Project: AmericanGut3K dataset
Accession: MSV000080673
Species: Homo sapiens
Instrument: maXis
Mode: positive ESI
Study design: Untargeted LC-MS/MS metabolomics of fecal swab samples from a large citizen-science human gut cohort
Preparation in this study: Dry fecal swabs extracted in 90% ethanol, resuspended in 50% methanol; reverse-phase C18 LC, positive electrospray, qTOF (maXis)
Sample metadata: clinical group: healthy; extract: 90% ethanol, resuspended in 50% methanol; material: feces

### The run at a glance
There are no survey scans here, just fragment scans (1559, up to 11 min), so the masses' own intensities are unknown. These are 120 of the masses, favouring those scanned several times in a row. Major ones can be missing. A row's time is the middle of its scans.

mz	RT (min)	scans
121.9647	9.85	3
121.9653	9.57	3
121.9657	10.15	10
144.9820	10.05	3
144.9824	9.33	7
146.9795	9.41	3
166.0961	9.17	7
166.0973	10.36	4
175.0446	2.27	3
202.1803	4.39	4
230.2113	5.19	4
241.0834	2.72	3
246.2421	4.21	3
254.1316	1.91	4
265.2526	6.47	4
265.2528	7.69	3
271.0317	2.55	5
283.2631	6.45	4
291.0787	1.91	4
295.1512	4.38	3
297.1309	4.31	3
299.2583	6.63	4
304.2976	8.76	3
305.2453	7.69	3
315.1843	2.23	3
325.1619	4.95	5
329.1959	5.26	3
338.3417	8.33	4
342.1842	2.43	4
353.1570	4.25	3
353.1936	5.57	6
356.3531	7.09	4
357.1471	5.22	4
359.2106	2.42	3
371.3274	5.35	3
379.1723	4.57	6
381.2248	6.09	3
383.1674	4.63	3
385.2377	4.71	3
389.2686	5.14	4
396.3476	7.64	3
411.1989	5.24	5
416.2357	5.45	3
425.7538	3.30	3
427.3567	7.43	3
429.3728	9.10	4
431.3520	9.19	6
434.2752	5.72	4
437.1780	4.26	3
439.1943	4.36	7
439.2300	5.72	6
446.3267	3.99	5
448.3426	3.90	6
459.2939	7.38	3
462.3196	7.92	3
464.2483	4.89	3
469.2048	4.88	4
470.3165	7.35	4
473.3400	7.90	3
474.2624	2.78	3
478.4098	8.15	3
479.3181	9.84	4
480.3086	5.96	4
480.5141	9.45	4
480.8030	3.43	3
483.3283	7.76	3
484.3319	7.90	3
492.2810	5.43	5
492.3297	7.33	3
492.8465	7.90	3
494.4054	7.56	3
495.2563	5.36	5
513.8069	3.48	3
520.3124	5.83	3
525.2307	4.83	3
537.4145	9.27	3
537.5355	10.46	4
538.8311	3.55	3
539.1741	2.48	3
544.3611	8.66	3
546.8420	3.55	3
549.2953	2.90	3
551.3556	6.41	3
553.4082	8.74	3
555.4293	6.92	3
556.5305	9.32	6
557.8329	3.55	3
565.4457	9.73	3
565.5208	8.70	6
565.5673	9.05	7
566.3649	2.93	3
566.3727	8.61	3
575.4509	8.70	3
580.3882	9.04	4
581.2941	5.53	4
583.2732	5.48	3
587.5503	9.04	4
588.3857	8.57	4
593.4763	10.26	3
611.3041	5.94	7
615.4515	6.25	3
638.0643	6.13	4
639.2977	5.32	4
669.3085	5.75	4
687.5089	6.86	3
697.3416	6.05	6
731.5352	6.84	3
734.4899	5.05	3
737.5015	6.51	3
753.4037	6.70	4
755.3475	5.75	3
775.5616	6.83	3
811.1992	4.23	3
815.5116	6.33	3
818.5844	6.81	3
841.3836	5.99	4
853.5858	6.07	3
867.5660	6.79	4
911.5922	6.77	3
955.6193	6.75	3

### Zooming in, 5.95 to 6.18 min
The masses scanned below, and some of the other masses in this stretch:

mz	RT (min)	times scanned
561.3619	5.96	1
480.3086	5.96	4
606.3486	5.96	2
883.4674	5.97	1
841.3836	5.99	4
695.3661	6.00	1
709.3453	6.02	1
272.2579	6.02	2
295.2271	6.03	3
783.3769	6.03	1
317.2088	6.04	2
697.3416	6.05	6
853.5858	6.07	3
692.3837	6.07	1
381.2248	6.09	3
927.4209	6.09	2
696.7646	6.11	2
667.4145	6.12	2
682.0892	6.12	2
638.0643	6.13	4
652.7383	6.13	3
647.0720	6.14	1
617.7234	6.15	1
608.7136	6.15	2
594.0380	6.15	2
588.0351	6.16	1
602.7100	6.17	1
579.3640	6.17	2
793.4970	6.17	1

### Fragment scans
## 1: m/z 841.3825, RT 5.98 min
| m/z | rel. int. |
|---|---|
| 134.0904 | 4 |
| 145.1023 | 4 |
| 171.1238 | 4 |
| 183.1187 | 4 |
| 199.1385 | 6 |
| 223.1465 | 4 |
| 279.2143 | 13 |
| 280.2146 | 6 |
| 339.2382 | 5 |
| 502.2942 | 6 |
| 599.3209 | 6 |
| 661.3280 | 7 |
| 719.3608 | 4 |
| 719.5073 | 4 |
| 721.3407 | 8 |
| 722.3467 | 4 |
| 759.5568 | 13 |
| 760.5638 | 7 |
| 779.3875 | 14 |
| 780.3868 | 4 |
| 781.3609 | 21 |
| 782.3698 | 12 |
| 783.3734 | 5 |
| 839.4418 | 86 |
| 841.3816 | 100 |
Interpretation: Tentative composition C41H54N8NaO10+. A better scan would help confirm this.

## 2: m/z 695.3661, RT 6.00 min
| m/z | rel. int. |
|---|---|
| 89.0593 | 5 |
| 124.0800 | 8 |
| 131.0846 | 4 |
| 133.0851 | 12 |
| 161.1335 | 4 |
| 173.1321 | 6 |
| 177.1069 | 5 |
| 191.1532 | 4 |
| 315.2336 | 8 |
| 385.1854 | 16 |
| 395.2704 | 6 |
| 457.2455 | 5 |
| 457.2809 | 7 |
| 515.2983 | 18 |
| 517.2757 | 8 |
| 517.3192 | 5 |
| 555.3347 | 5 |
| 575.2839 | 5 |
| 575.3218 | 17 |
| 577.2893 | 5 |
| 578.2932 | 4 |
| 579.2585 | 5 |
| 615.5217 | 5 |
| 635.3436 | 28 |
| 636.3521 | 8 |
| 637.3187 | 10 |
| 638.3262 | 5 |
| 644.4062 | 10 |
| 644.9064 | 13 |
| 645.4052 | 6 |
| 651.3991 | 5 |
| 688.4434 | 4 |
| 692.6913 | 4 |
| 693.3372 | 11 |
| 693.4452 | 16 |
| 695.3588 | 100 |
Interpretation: Tentative composition C36H55O13+. A better scan would help confirm this. (p = 0.81).
Peak formulas, by exact mass:
695.3588: precursor
638.3262: C33H50O12+•
637.3187: C33H49O12+
636.3521: C34H52O11+•
635.3436: C34H51O11+
579.2585: C33H39O9+
578.2932: C27H46O13+•
575.3218: C32H47O9+
575.2839: C31H43O10+
517.2757: C29H41O8+
515.2983: C30H43O7+
457.2809: C24H41O8+
385.1854: C19H29O8+
173.1321: C13H17+
131.0846: C10H11+
89.0593: C4H9O2+

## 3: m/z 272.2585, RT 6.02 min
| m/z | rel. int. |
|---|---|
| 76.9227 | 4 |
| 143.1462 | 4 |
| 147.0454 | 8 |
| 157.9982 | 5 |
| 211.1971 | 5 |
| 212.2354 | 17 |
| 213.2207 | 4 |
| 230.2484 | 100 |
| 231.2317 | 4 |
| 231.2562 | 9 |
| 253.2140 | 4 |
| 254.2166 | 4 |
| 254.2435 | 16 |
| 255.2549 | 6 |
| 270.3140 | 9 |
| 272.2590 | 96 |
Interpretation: Ion formula C16H34NO2+; adduct and structure open. A better scan would help confirm this. (p = 0.95).
Peak formulas, by exact mass:
272.2590: precursor
231.2317: C14H31O2+
230.2484: C14H32NO+
213.2207: C14H29O+
212.2354: C14H30N+

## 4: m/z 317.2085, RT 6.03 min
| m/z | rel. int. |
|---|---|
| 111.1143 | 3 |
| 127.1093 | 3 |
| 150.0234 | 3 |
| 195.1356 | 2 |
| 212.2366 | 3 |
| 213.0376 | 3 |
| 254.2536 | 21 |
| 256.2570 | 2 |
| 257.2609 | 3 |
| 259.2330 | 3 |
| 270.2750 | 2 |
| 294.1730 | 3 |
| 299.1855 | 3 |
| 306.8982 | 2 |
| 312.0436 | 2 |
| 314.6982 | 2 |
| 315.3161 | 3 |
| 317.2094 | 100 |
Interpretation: Ion formula C18H30NaO3+; adduct and structure open. Another ion of the same compound would help confirm this.

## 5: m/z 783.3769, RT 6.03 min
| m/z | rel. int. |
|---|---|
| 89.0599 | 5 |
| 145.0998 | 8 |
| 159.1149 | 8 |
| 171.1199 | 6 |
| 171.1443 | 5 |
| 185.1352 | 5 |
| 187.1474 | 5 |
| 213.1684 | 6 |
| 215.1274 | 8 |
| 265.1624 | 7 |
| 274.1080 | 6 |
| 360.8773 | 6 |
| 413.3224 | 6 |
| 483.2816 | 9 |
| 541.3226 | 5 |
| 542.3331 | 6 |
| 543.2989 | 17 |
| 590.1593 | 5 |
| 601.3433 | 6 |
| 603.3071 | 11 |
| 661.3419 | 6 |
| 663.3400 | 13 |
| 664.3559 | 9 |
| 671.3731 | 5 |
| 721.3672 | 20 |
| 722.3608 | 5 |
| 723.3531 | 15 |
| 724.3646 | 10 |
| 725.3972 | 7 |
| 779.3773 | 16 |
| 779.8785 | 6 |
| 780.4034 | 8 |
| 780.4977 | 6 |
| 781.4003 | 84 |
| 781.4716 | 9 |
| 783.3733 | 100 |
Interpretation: Mass differences fit C2H4O2 to 723.3531. Low-mass fragments fit 89.0599 C4H9O2+. Formula: undetermined. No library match.

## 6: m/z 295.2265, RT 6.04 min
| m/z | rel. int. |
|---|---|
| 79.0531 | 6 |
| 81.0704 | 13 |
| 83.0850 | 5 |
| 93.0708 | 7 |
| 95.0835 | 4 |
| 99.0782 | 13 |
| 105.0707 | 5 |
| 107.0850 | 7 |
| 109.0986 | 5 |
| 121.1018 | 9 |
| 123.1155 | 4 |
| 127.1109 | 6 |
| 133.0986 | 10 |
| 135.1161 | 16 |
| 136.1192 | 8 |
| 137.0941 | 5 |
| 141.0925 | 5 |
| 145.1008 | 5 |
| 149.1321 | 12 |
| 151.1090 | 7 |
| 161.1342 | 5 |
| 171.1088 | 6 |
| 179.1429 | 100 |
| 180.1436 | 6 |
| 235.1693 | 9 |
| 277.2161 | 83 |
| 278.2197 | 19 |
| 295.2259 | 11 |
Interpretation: Level 3: C18H30O3 | [M+H]+ | FA 18:3;O or isomer. (fatty acid).
Peak formulas, by exact mass:
295.2259: precursor
277.2161: C18H29O2+
235.1693: C15H23O2+
179.1429: C12H19O+
149.1321: C11H17+
145.1008: C11H13+
135.1161: C10H15+
121.1018: C9H13+
107.0850: C8H11+
105.0707: C8H9+
83.0850: C6H11+
81.0704: C6H9+
79.0531: C6H7+

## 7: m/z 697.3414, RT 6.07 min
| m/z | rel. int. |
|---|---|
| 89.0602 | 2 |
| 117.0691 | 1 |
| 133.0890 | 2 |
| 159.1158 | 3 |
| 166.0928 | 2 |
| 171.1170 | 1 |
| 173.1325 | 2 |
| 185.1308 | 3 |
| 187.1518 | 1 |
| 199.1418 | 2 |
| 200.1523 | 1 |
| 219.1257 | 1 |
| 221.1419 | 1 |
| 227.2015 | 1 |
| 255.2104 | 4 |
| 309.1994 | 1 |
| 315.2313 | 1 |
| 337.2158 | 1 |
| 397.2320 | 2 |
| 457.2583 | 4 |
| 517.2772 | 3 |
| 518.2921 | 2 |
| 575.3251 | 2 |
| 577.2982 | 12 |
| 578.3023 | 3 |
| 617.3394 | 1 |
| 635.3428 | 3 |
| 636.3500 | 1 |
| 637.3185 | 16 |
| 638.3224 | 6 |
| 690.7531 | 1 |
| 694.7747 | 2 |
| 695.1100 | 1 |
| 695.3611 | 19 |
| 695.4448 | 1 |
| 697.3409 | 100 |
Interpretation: Tentative composition C33H54NaO14+. A better scan would help confirm this. (p = 0.81).
Peak formulas, by exact mass:
697.3409: precursor
637.3185: C31H50NaO12+
635.3428: C32H52NaO11+
575.3251: C25H51O14+
517.2772: C27H42NaO8+
397.2320: C23H34NaO4+
337.2158: C23H29O2+
315.2313: C21H31O2+
255.2104: C19H27+
227.2015: C14H27O2+
173.1325: C13H17+
171.1170: C13H15+
159.1158: C12H15+
117.0691: C9H9+
89.0602: C4H9O2+

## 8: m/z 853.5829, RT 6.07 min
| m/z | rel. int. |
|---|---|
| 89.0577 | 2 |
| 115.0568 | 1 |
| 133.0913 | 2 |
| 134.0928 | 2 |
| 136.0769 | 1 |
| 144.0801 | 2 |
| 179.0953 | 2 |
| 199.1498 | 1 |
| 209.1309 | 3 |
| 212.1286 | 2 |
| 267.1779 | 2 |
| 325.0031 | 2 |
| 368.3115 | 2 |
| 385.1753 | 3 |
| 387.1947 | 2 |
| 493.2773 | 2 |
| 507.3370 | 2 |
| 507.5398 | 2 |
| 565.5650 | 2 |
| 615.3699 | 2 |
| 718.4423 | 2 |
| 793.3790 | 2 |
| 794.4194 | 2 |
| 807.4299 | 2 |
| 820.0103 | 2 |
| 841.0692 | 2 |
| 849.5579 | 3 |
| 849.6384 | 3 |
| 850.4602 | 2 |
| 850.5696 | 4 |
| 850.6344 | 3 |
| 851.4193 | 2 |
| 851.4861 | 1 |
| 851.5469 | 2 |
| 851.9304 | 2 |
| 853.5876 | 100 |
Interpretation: Tentative composition C42H86NaO15+. Another ion of the same compound would help confirm this.

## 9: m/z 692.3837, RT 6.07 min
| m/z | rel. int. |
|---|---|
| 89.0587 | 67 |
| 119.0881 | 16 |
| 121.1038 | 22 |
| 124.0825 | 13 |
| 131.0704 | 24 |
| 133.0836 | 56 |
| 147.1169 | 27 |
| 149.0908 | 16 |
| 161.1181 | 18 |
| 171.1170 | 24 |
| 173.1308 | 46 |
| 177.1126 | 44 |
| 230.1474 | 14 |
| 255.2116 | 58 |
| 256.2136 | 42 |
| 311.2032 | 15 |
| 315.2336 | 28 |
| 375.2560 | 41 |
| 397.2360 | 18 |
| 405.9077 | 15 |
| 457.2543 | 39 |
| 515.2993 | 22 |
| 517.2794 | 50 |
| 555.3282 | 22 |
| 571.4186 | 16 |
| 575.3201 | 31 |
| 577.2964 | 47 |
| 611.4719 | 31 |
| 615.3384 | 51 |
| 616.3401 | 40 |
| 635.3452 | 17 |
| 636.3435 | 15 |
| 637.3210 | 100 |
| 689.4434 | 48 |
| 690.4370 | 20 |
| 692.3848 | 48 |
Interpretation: Tentative composition C33H58NO14+. A better scan would help confirm this.

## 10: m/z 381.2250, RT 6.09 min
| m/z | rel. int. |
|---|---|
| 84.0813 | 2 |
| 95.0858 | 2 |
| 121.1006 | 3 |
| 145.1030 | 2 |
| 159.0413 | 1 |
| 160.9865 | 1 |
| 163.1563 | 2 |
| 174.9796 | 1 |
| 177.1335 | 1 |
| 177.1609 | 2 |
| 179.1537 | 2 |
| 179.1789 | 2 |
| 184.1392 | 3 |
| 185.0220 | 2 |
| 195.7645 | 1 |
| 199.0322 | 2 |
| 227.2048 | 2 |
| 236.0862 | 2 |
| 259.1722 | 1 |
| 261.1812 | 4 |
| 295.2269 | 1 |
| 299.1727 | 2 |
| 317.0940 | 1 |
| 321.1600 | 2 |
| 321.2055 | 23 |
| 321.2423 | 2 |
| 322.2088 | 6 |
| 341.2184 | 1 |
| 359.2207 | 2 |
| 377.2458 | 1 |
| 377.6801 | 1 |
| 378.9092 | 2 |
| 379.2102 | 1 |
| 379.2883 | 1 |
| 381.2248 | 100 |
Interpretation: Tentative composition C19H34NaO6+. (p = 0.75).
Peak formulas, by exact mass:
381.2248: precursor
321.2055: C19H29O4+
295.2269: C18H31O3+
261.1812: C15H26NaO2+
179.1789: C13H23+
121.1006: C9H13+
95.0858: C7H11+

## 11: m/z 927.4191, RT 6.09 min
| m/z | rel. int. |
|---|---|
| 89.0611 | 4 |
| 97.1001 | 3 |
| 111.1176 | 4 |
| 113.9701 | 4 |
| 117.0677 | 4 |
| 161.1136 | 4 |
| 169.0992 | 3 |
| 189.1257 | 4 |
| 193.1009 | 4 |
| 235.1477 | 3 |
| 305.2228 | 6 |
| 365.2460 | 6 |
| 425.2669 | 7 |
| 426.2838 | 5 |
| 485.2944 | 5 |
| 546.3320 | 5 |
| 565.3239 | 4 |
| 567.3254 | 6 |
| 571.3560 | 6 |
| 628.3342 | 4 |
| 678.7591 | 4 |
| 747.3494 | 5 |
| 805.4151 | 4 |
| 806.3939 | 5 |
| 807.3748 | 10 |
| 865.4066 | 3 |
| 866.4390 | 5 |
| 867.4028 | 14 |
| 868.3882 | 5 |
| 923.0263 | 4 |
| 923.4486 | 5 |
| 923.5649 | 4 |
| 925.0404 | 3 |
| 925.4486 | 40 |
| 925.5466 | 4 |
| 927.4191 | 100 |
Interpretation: Low-mass fragments fit 111.1176 C8H15+, 97.1001 C7H13+. Formula: undetermined. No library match.

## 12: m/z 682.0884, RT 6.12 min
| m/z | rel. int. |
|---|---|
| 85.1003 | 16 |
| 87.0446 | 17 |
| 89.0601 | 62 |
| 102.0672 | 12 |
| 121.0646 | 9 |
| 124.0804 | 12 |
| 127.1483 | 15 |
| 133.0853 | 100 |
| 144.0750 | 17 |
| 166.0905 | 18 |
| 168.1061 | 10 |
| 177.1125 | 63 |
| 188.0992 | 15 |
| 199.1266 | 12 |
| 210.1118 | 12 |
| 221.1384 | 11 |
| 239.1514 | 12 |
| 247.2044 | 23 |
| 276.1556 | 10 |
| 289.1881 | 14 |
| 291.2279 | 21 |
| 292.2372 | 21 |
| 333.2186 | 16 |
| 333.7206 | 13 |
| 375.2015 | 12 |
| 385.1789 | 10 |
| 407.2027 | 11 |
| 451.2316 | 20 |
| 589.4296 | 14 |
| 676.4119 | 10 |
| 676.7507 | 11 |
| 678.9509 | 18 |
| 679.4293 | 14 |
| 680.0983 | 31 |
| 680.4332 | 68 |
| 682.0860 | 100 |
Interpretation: Low-mass fragments fit 127.1483 C9H19+, 89.0601 C4H9O2+, 87.0446 C4H7O2+, 85.1003 C6H13+. Commonly read as 89.0601 (polyethylene glycol unit), though other structures fit. Formula: undetermined. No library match.

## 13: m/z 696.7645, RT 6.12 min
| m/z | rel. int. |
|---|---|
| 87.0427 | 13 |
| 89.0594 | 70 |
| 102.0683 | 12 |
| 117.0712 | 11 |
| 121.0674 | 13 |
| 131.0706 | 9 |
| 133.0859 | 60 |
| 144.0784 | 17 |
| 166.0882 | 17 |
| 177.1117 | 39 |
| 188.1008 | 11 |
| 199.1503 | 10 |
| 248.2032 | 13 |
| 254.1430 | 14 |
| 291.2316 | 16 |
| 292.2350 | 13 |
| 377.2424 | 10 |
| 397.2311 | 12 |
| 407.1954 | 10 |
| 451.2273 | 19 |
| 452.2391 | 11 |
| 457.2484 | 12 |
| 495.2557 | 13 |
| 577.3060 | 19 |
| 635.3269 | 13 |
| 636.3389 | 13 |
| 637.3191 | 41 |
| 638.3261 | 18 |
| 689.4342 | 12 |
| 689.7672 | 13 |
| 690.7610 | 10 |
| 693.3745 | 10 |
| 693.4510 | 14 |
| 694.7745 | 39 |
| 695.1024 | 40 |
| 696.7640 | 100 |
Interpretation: Low-mass fragments fit 131.0706 C6H11O3+, 89.0594 C4H9O2+. Commonly read as 89.0594 (polyethylene glycol unit), though other structures fit. Formula: undetermined. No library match.

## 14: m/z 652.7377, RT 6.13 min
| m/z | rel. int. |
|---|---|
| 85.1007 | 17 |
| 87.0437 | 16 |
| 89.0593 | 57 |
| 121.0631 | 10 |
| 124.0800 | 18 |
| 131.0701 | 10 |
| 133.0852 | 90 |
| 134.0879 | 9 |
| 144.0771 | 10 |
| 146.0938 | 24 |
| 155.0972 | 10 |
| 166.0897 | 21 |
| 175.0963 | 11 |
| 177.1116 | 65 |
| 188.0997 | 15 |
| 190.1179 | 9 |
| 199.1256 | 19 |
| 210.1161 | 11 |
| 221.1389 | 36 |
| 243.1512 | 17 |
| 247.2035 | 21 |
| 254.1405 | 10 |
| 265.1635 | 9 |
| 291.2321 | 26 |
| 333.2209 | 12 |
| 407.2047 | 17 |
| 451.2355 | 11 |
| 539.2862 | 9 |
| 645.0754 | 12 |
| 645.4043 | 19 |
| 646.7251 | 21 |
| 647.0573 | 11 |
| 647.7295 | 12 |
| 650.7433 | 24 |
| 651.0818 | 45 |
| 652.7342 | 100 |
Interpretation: Low-mass fragments fit 89.0593 C4H9O2+, 87.0437 C4H7O2+, 85.1007 C6H13+. Commonly read as 89.0593 (polyethylene glycol unit), though other structures fit. Formula: undetermined. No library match.

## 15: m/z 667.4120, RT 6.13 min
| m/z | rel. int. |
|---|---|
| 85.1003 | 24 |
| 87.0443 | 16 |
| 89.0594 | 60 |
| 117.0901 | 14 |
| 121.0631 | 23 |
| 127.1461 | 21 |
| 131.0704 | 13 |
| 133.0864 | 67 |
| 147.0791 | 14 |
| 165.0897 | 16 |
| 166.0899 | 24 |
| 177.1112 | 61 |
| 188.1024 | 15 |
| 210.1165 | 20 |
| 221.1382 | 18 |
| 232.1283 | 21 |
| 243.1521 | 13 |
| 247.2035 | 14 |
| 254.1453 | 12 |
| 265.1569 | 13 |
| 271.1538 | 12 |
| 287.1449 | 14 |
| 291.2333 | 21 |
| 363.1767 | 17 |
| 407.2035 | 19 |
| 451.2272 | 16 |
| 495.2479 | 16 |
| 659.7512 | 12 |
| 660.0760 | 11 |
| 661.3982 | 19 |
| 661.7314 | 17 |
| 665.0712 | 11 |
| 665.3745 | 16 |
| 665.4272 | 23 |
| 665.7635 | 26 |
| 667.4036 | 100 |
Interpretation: Low-mass fragments fit 131.0704 C6H11O3+, 89.0594 C4H9O2+, 87.0443 C4H7O2+, 85.1003 C6H13+. Commonly read as 89.0594 (polyethylene glycol unit), though other structures fit. Formula: undetermined. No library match.

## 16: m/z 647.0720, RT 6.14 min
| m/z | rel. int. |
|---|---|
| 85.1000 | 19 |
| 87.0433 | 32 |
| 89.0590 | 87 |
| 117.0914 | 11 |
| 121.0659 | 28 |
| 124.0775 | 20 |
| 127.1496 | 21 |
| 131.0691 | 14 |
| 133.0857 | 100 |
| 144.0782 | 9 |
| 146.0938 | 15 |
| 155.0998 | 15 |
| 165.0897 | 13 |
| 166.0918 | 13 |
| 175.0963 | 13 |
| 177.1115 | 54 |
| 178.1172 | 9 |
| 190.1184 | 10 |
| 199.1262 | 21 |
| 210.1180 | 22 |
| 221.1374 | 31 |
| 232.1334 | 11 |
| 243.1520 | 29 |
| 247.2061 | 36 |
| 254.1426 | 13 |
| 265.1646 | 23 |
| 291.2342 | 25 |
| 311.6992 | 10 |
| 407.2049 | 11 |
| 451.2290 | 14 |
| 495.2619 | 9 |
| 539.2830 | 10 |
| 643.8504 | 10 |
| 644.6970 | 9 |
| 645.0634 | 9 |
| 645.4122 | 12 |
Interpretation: Low-mass fragments fit 117.0914 C6H13O2+, 89.0590 C4H9O2+, 87.0433 C4H7O2+, 85.1000 C6H13+. Commonly read as 89.0590 (polyethylene glycol unit), though other structures fit. Formula: undetermined. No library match.

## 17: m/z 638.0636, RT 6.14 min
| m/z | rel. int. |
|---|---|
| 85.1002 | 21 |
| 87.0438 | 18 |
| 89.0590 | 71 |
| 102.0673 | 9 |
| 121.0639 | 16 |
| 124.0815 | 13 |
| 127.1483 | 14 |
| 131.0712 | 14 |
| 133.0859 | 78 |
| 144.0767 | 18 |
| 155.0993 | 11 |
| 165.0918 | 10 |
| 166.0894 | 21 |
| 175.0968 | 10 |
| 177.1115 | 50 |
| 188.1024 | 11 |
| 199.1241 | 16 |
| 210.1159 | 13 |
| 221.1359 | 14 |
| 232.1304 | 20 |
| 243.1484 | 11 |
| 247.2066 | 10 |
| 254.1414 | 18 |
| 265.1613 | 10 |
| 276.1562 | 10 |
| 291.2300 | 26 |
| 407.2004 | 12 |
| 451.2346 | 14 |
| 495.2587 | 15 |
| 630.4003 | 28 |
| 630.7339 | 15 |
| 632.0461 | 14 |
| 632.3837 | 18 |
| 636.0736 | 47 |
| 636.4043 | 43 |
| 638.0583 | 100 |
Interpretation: Low-mass fragments fit 127.1483 C9H19+, 89.0590 C4H9O2+, 87.0438 C4H7O2+, 85.1002 C6H13+. Commonly read as 89.0590 (polyethylene glycol unit), though other structures fit. Formula: undetermined. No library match.

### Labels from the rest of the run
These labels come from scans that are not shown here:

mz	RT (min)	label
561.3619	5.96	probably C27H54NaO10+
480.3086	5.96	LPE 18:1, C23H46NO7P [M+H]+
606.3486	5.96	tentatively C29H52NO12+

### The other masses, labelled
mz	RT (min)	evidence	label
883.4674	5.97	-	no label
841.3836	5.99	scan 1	tentatively C41H54N8NaO10+
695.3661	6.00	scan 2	tentatively C36H55O13+
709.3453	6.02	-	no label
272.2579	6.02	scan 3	probably C16H34NO2+
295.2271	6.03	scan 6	tentatively FA 18:3;O or an isomer, C18H30O3 [M+H]+
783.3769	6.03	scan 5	no label
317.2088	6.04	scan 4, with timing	probably [M+Na]+ of the molecule that gives 295.2271 (tentatively FA 18:3;O or an isomer)
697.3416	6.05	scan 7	tentatively C33H54NaO14+
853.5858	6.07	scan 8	tentatively C42H86NaO15+
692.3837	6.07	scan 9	tentatively C33H58NO14+
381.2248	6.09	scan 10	tentatively C19H34NaO6+
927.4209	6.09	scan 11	no label
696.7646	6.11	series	probably an ethoxylated polymer, one of a series with steps of C2H4O
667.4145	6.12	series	probably an ethoxylated polymer, one of a series with steps of C2H4O
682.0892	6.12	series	probably an ethoxylated polymer, one of a series with steps of C2H4O
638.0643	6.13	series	probably an ethoxylated polymer, one of a series with steps of C2H4O
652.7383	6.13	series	probably an ethoxylated polymer, one of a series with steps of C2H4O
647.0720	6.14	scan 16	no label
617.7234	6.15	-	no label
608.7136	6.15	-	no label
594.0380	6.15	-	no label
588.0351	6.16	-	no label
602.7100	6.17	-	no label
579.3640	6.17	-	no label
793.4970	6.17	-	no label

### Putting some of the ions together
- At 6.03 min, 2 masses probably come from one molecule, tentatively FA 18:3;O or an isomer (C18H30O3): 295.2271 [M+H]+ and 317.2088 [M+Na]+.